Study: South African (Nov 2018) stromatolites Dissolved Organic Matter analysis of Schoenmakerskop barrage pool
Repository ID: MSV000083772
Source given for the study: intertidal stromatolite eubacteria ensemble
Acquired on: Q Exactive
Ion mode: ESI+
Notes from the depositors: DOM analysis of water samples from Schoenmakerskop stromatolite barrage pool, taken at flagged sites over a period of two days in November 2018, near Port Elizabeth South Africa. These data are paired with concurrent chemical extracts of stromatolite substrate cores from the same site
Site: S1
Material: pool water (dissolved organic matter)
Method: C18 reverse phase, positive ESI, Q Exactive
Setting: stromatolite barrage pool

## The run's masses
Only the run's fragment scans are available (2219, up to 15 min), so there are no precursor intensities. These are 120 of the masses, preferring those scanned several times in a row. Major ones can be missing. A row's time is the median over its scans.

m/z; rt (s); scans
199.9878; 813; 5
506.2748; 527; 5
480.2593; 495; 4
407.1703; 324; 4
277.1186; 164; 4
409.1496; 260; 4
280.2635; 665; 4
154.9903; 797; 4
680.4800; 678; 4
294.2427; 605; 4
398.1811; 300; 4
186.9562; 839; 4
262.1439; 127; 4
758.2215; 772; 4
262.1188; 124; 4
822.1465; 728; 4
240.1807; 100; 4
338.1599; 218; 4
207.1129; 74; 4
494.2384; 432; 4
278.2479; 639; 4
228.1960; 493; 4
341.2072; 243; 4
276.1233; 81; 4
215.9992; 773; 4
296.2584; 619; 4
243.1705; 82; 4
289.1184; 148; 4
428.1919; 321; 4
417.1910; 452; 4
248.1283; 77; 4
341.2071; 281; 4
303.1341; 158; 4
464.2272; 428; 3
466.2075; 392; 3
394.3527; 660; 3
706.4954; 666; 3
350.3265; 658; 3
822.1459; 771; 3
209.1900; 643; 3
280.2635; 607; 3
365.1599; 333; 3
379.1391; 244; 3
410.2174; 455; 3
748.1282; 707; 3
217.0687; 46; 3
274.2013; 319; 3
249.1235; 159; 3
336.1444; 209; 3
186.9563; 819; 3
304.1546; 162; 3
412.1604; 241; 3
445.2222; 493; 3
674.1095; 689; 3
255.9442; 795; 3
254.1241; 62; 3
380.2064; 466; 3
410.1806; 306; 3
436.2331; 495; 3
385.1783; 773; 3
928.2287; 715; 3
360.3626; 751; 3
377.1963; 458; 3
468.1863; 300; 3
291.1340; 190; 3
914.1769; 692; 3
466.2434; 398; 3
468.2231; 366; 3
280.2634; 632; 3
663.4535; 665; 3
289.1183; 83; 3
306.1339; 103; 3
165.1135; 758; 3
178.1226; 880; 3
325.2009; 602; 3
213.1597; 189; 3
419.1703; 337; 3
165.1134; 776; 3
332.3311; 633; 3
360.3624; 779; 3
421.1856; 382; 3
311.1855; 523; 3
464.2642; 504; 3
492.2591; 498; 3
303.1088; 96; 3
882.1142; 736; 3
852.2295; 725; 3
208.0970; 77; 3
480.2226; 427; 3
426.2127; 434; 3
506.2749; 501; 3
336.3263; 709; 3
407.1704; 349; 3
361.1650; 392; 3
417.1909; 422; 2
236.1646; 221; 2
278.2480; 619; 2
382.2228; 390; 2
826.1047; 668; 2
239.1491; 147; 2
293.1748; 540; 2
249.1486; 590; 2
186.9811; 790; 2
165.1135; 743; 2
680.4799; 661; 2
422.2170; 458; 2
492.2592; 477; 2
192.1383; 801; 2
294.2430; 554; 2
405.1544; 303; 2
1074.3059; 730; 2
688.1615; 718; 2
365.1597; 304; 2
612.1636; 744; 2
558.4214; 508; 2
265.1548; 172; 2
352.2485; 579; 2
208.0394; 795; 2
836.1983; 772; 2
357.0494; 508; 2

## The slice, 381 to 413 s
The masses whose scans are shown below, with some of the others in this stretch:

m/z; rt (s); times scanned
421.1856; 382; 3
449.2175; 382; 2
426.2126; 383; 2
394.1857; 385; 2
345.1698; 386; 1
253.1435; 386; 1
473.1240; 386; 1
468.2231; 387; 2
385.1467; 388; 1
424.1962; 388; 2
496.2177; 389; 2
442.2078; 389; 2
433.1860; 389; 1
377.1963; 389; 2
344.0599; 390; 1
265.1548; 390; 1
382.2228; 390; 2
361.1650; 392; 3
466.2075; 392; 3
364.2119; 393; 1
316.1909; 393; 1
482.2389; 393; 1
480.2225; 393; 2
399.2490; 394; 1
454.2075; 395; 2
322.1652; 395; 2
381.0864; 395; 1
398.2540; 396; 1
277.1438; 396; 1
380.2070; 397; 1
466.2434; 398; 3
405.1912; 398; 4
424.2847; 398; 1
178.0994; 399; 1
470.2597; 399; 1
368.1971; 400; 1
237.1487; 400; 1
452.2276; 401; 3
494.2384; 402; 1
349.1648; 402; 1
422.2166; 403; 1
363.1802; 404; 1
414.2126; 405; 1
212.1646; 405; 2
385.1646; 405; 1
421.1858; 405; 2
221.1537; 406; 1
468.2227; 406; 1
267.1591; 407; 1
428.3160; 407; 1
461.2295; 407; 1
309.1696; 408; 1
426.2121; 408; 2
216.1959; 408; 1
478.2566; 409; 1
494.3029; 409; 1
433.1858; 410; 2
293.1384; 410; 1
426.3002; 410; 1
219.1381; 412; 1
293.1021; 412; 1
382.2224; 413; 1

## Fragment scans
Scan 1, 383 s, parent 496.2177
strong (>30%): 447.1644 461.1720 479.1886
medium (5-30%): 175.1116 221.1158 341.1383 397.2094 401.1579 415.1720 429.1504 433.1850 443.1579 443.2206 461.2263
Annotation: Likely formula C24H30O10 ([M+NH4]+, ion C24H34NO10+).

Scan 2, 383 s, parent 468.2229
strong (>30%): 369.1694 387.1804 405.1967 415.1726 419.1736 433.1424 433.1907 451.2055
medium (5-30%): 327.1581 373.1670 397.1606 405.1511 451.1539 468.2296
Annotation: The ion is C23H34NO9+. This scan alone may not settle the call.

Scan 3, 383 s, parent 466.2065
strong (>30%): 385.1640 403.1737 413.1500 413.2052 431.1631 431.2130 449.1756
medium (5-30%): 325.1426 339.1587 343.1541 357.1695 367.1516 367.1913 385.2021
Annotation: The ion is C23H32NO9+. Confidence 0.98.
Peaks: 325.1426 = C20H21O4+; 339.1587 = C21H23O4+; 343.1541 = C20H23O5+; 357.1695 = C21H25O5+; 385.1640 = C22H25O6+; 413.2052 = C20H31NO8+•

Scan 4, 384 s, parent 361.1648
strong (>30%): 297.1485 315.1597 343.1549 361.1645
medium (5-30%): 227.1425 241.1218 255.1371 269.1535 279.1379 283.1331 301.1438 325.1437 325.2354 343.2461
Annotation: Likely formula C20H24O6 ([M+H]+, ion C20H25O6+). Confidence 0.78.
Peaks: 227.1425 = C16H19O+; 241.1218 = C16H17O2+; 255.1371 = C17H19O2+; 269.1535 = C18H21O2+ loss of C2H4O4; 279.1379 = C19H19O2+; 283.1331 = C18H19O3+ loss of C2H6O3; 297.1485 = C19H21O3+ loss of CH2O2 + H2O; 301.1438 = C18H21O4+ loss of C2H4O2; 315.1597 = C19H23O4+ loss of CH2O2; 325.1437 = C20H21O4+ loss of 2 H2O; 361.1645 = C20H25O6+ (precursor)

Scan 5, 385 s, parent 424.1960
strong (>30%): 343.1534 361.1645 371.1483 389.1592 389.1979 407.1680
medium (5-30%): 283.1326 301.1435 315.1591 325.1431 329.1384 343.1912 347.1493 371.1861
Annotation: Likely formula C21H26O8 ([M+NH4]+, ion C21H30NO8+). Confidence 0.90.
Peaks: 283.1326 = C18H19O3+; 301.1435 = C18H21O4+; 315.1591 = C19H23O4+; 325.1431 = C20H21O4+; 329.1384 = C19H21O5+; 343.1534 = C20H23O5+; 347.1493 = C19H23O6+ loss of C2H7NO2; 361.1645 = C20H25O6+ loss of CH5NO2; 371.1483 = C21H23O6+ loss of 2 H2O + NH3; 389.1592 = C21H25O7+ loss of H2O + NH3

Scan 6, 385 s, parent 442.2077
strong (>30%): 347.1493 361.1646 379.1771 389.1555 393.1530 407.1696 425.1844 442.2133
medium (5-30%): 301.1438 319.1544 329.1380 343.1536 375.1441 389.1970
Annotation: Likely formula C21H28O9 ([M+NH4]+, ion C21H32NO9+). Confidence 0.93.
Peaks: 301.1438 = C18H21O4+; 319.1544 = C18H23O5+; 329.1380 = C19H21O5+; 343.1536 = C20H23O5+; 347.1493 = C19H23O6+; 361.1646 = C20H25O6+; 375.1441 = C20H23O7+; 407.1696 = C21H27O8+ loss of H2O + NH3

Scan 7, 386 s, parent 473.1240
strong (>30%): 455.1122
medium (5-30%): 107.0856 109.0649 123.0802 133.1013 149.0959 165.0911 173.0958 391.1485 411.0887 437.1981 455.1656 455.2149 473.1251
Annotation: Ranked ion formulas (unconfirmed): C27H21O8+ 0.71; C22H26NaO8S+ 0.13. Assuming C27H21O8+: assigned ions: 455.1122 C27H19O7+, 173.0958 C12H13O+, 123.0802 C8H11O+, 109.0649 C7H9O+, 107.0856 C8H11+. Losses from the precursor: H2O to 455.1122.

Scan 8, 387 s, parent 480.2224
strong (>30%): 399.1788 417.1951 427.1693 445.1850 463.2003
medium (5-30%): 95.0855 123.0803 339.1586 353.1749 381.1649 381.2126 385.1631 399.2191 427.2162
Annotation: Likely formula C24H30O9 ([M+NH4]+, ion C24H34NO9+). Confidence 0.96.
Peaks: 95.0855 = C7H11+; 123.0803 = C8H11O+; 339.1586 = C21H23O4+; 353.1749 = C22H25O4+; 445.1850 = C24H29O8+ loss of H2O + NH3

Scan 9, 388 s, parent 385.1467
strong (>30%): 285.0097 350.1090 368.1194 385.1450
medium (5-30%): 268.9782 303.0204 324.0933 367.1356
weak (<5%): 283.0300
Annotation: Tentative composition C16H26NaO9+. Another ion of the same compound would help confirm this.

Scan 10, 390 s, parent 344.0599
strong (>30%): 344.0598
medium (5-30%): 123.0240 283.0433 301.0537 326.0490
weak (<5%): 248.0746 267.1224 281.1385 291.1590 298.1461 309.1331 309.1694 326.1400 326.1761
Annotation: Losses from the precursor: H2O to 326.0490, HNCO to 301.0537.

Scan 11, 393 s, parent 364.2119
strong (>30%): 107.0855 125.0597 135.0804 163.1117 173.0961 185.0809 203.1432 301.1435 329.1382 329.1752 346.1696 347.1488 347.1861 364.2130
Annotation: The ion is C20H30NO5+. Confidence 1.00.
Peaks: 107.0855 = C8H11+; 125.0597 = C7H9O2+; 135.0804 = C9H11O+; 163.1117 = C11H15O+; 173.0961 = C12H13O+; 185.0809 = C9H13O4+; 203.1432 = C14H19O+; 301.1435 = C18H21O4+; 329.1752 = C20H25O4+ loss of H2O + NH3; 347.1861 = C20H27O5+ loss of NH3; 364.2130 = C20H30NO5+ (precursor)

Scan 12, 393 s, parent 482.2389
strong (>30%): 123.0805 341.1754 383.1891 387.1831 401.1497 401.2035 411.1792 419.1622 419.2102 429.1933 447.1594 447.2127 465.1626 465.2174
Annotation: The ion is C24H36NO9+.

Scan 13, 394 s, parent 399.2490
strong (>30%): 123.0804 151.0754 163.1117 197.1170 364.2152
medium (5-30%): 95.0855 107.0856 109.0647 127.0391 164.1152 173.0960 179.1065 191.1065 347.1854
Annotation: The ion is C20H35N2O6+. Another ion of the same compound would help confirm this. Confidence 0.91.
Peaks: 95.0855 = C7H11+; 107.0856 = C8H11+; 109.0647 = C7H9O+; 123.0804 = C8H11O+; 127.0391 = C6H7O3+; 151.0754 = C9H11O2+; 163.1117 = C11H15O+; 173.0960 = C12H13O+; 179.1065 = C11H15O2+; 191.1065 = C12H15O2+; 197.1170 = C11H17O3+

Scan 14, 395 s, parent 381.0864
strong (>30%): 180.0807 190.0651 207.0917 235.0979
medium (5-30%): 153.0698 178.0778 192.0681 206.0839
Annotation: Tentatively O=C(O)c1c(Cl)ncn1Cc1ccc(-c2ccccc2-c2nn[nH]n2)cc1 or a related isomer (C18H13ClN6O2, [M+H]+). Confidence 0.51.
Peaks: 153.0698 = C12H9+; 180.0807 = C13H10N+; 190.0651 = C14H8N+; 206.0839 = C14H10N2+•; 207.0917 = C14H11N2+; 235.0979 = C14H11N4+
Chance of each structure for C18H13ClN6O2 [M+H]+: O=C(O)c1c(Cl)ncn1Cc1ccc(-c2ccccc2-c2nn[nH]n2)cc1: 0.18; O=c1[nH]c(=O)n(Cc2ccc(-c3ccccc3-c3nn[nH]n3)cc2)cc1Cl (in silico): 0.03; none of these: 0.79

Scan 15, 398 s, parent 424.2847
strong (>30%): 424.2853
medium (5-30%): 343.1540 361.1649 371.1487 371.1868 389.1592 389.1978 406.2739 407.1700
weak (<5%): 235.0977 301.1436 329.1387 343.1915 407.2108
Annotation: Losses from the precursor: H2O to 406.2739.

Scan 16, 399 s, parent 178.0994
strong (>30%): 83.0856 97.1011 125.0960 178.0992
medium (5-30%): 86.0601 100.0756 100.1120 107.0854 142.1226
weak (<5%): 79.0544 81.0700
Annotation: [M+H]+ of C8H16ClNO; best candidate, uncertain: 8-chlorooctanamide, NC(=O)CCCCCCCCl. Confidence 0.64. Class: Fatty Acyls.
Peaks: 79.0544 = C6H7+; 81.0700 = C6H9+; 83.0856 = C6H11+ loss of C2H6ClNO; 86.0601 = C4H8NO+ loss of C4H9Cl; 97.1011 = C7H13+ loss of CH4ClNO; 100.0756 = C5H10NO+ loss of C3H7Cl; 100.1120 = C6H14N+ loss of C2H3ClO; 142.1226 = C8H16NO+ loss of HCl; 178.0992 = C8H17ClNO+ (precursor)
Chance of each structure for C8H16ClNO [M+H]+: 8-chlorooctanamide, NC(=O)CCCCCCCCl: 0.64; none of these: 0.36

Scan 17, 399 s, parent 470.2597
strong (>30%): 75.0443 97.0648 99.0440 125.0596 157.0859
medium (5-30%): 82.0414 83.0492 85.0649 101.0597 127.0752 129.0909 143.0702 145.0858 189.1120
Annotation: Likely formula C20H36O11 ([M+NH4]+, ion C20H40NO11+). Confidence 0.89.
Peaks: 75.0443 = C3H7O2+; 83.0492 = C5H7O+; 85.0649 = C5H9O+; 97.0648 = C6H9O+; 99.0440 = C5H7O2+; 101.0597 = C5H9O2+; 125.0596 = C7H9O2+; 127.0752 = C7H11O2+; 129.0909 = C7H13O2+; 143.0702 = C7H11O3+; 145.0858 = C7H13O3+; 157.0859 = C8H13O3+; 189.1120 = C9H17O4+
Chance of each structure for C20H36O11 [M+NH4]+: COC1OC(C)C(OC)C(C)(OC2OC(CO)C(OC)C(OC)C2OC(C)=O)C1OC: 0.10; none of these: 0.90

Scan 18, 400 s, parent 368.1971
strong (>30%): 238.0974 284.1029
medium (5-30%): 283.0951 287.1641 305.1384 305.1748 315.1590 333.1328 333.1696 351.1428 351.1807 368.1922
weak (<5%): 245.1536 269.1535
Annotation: Tentative composition C21H26N3O3+. Confidence 0.84.
Peaks: 238.0974 = C14H12N3O+; 245.1536 = C16H21O2+; 269.1535 = C18H21O2+ loss of C3H5N3O; 283.0951 = C15H13N3O3+•; 284.1029 = C15H14N3O3+ loss of C6H12; 287.1641 = C18H23O3+ loss of C3H3N3

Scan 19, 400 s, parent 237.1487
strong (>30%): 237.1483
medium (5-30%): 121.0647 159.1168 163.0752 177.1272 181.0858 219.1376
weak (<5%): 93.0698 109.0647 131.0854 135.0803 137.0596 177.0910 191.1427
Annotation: Likely formula C14H20O3 ([M+H]+, ion C14H21O3+). Confidence 0.90.
Peaks: 93.0698 = C7H9+; 109.0647 = C7H9O+; 121.0647 = C8H9O+; 131.0854 = C10H11+; 135.0803 = C9H11O+; 137.0596 = C8H9O2+; 159.1168 = C12H15+ loss of C2H6O3; 163.0752 = C10H11O2+ loss of C4H10O; 177.0910 = C11H13O2+ loss of C3H8O; 177.1272 = C12H17O+ loss of C2H4O2; 181.0858 = C10H13O3+ loss of C4H8; 191.1427 = C13H19O+ loss of CH2O2; 219.1376 = C14H19O2+ loss of H2O; 237.1483 = C14H21O3+ (precursor)

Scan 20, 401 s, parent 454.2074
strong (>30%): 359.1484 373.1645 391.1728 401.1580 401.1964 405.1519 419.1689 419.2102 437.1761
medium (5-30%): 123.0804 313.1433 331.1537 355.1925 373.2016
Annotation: Likely formula C22H28O9 ([M+NH4]+, ion C22H32NO9+). Confidence 0.98.
Peaks: 123.0804 = C8H11O+; 313.1433 = C19H21O4+; 331.1537 = C19H23O5+; 359.1484 = C20H23O6+; 373.1645 = C21H25O6+; 419.1689 = C22H27O8+ loss of H2O + NH3

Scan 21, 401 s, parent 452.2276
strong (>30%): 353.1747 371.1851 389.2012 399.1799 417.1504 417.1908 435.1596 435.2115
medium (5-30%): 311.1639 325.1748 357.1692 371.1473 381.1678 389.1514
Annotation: Likely formula C23H30O8 ([M+NH4]+, ion C23H34NO8+). Confidence 0.97.
Peaks: 311.1639 = C20H23O3+; 353.1747 = C22H25O4+; 357.1692 = C21H25O5+; 371.1851 = C22H27O5+; 399.1799 = C23H27O6+ loss of 2 H2O + NH3; 417.1908 = C23H29O7+ loss of H2O + NH3

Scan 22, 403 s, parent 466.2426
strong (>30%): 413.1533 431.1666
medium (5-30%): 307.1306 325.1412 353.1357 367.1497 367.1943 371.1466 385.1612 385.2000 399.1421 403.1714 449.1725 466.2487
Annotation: Tentative composition C24H36NO8+. This scan alone may not settle the call. Much of the strong signal is not assigned to this ion.

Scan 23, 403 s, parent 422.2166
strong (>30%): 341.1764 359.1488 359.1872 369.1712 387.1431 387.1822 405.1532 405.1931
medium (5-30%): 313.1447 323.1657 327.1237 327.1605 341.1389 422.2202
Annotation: No confident match or formula.

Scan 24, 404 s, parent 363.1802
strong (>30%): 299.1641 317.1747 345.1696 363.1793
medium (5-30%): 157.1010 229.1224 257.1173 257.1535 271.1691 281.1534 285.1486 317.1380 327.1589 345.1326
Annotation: The ion is C20H27O6+. Confidence 1.00.
Peaks: 157.1010 = C12H13+; 229.1224 = C15H17O2+; 257.1173 = C16H17O3+; 257.1535 = C17H21O2+; 271.1691 = C18H23O2+ loss of C2H4O4; 281.1534 = C19H21O2+; 285.1486 = C18H21O3+ loss of C2H6O3; 299.1641 = C19H23O3+ loss of CH2O2 + H2O; 317.1380 = C18H21O5+ loss of C2H6O; 317.1747 = C19H25O4+ loss of CH2O2; 327.1589 = C20H23O4+ loss of 2 H2O; 345.1696 = C20H25O5+ loss of H2O; 363.1793 = C20H27O6+ (precursor)

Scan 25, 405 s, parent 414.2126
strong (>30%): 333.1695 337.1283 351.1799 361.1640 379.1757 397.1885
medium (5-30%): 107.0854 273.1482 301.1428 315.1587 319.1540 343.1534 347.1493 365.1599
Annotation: Likely formula C20H28O8 ([M+NH4]+, ion C20H32NO8+). Confidence 0.96.
Peaks: 107.0854 = C8H11+; 273.1482 = C17H21O3+; 301.1428 = C18H21O4+; 315.1587 = C19H23O4+; 319.1540 = C18H23O5+; 333.1695 = C19H25O5+; 337.1283 = C17H21O7+; 343.1534 = C20H23O5+; 347.1493 = C19H23O6+; 351.1799 = C19H27O6+ loss of CH5NO2; 361.1640 = C20H25O6+ loss of 2 H2O + NH3; 365.1599 = C19H25O7+; 379.1757 = C20H27O7+ loss of H2O + NH3

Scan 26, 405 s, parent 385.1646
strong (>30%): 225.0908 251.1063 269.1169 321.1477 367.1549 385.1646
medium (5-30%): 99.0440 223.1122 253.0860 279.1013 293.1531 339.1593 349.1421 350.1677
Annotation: The ion is C22H25O6+. Confidence 0.98.
Peaks: 99.0440 = C5H7O2+; 223.1122 = C16H15O+; 225.0908 = C15H13O2+; 251.1063 = C17H15O2+; 253.0860 = C16H13O3+; 269.1169 = C17H17O3+; 279.1013 = C18H15O3+; 293.1531 = C20H21O2+ loss of C2H4O4; 321.1477 = C21H21O3+ loss of CH2O2 + H2O; 339.1593 = C21H23O4+ loss of CH2O2; 367.1549 = C22H23O5+ loss of H2O; 385.1646 = C22H25O6+ (precursor)

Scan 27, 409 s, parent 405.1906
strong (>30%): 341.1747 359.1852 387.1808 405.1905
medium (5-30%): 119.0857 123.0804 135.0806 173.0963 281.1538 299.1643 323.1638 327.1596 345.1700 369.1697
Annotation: The ion is C22H29O7+. Confidence 1.00.
Peaks: 119.0857 = C9H11+; 123.0804 = C8H11O+; 135.0806 = C9H11O+; 173.0963 = C12H13O+; 281.1538 = C19H21O2+; 299.1643 = C19H23O3+; 323.1638 = C21H23O3+; 327.1596 = C20H23O4+ loss of C2H6O3; 341.1747 = C21H25O4+ loss of CH2O2 + H2O; 345.1700 = C20H25O5+ loss of C2H4O2; 359.1852 = C21H27O5+ loss of CH2O2; 369.1697 = C22H25O5+ loss of 2 H2O; 387.1808 = C22H27O6+ loss of H2O; 405.1905 = C22H29O7+ (precursor)

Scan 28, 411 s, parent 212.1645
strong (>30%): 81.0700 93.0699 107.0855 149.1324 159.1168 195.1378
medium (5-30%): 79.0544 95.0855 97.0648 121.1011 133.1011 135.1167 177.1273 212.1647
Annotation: The ion is C12H22NO2+. Confidence 1.00.
Peaks: 79.0544 = C6H7+; 81.0700 = C6H9+; 93.0699 = C7H9+; 95.0855 = C7H11+; 97.0648 = C6H9O+; 107.0855 = C8H11+; 121.1011 = C9H13+ loss of C3H9NO2; 133.1011 = C10H13+; 135.1167 = C10H15+ loss of C2H7NO2; 149.1324 = C11H17+ loss of CH5NO2; 159.1168 = C12H15+ loss of 2 H2O + NH3; 177.1273 = C12H17O+ loss of H2O + NH3; 195.1378 = C12H19O2+ loss of NH3; 212.1647 = C12H22NO2+ (precursor)

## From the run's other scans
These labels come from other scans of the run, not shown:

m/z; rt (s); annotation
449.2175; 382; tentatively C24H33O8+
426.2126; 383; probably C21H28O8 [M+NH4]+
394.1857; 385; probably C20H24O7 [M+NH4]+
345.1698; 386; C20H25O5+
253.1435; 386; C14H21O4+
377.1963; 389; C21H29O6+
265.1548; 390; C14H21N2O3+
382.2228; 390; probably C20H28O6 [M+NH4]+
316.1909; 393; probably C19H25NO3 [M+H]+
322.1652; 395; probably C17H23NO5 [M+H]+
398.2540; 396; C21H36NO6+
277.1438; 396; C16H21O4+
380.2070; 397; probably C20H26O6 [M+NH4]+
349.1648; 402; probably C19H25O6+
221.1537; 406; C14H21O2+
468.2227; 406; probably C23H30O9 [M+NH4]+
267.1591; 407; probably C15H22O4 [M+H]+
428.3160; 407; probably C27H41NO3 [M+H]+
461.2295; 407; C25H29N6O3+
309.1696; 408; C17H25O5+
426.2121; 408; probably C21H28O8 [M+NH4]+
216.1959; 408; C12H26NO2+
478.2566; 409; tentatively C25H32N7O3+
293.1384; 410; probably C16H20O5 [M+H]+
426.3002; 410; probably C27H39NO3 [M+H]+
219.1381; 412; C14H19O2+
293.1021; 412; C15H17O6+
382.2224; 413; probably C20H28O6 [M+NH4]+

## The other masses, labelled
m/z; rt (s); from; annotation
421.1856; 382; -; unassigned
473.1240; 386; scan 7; unassigned
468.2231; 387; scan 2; probably C23H34NO9+
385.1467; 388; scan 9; tentatively C16H26NaO9+
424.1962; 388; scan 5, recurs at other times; probably C21H26O8 [M+NH4]+ (perhaps background, or a peak's tail)
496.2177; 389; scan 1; probably C24H30O10 [M+NH4]+
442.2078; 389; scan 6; probably C21H28O9 [M+NH4]+
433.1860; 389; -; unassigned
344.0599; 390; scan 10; unassigned
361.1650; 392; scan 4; probably C20H24O6 [M+H]+
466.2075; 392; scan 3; C23H32NO9+
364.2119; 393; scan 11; C20H30NO5+
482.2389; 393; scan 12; probably C24H36NO9+
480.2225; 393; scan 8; probably C24H30O9 [M+NH4]+
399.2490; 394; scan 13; probably C20H35N2O6+
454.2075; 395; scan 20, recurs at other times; probably C22H28O9 [M+NH4]+ (perhaps background, or a peak's tail)
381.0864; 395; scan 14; tentatively O=C(O)c1c(Cl)ncn1Cc1ccc(-c2ccccc2-c2nn[nH]n2)cc1 or an isomer, C18H13ClN6O2 [M+H]+
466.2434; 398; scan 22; tentatively C24H36NO8+ (the spectrum may be mixed)
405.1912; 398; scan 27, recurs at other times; C22H29O7+ (perhaps background, or a peak's tail)
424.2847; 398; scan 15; unassigned
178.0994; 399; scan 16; tentatively 8-chlorooctanamide, C8H16ClNO [M+H]+
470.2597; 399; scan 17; probably C20H36O11 [M+NH4]+
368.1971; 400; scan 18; tentatively C21H26N3O3+
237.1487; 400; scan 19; probably C14H20O3 [M+H]+
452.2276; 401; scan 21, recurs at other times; probably C23H30O8 [M+NH4]+ (perhaps background, or a peak's tail)
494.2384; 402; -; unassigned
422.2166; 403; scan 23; unassigned
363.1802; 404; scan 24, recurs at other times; C20H27O6+ (perhaps background, or a peak's tail)
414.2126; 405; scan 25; probably C20H28O8 [M+NH4]+
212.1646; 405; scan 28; C12H22NO2+
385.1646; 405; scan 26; C22H25O6+
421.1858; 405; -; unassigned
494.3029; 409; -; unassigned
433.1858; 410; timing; probably [M+H-H2O]+ of the molecule that gives 468.2227 (C23H30O9)

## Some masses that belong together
- At 406 s, 2 masses probably come from one molecule, C23H30O9: 468.2227 [M+NH4]+ and 433.1858 [M+H-H2O]+.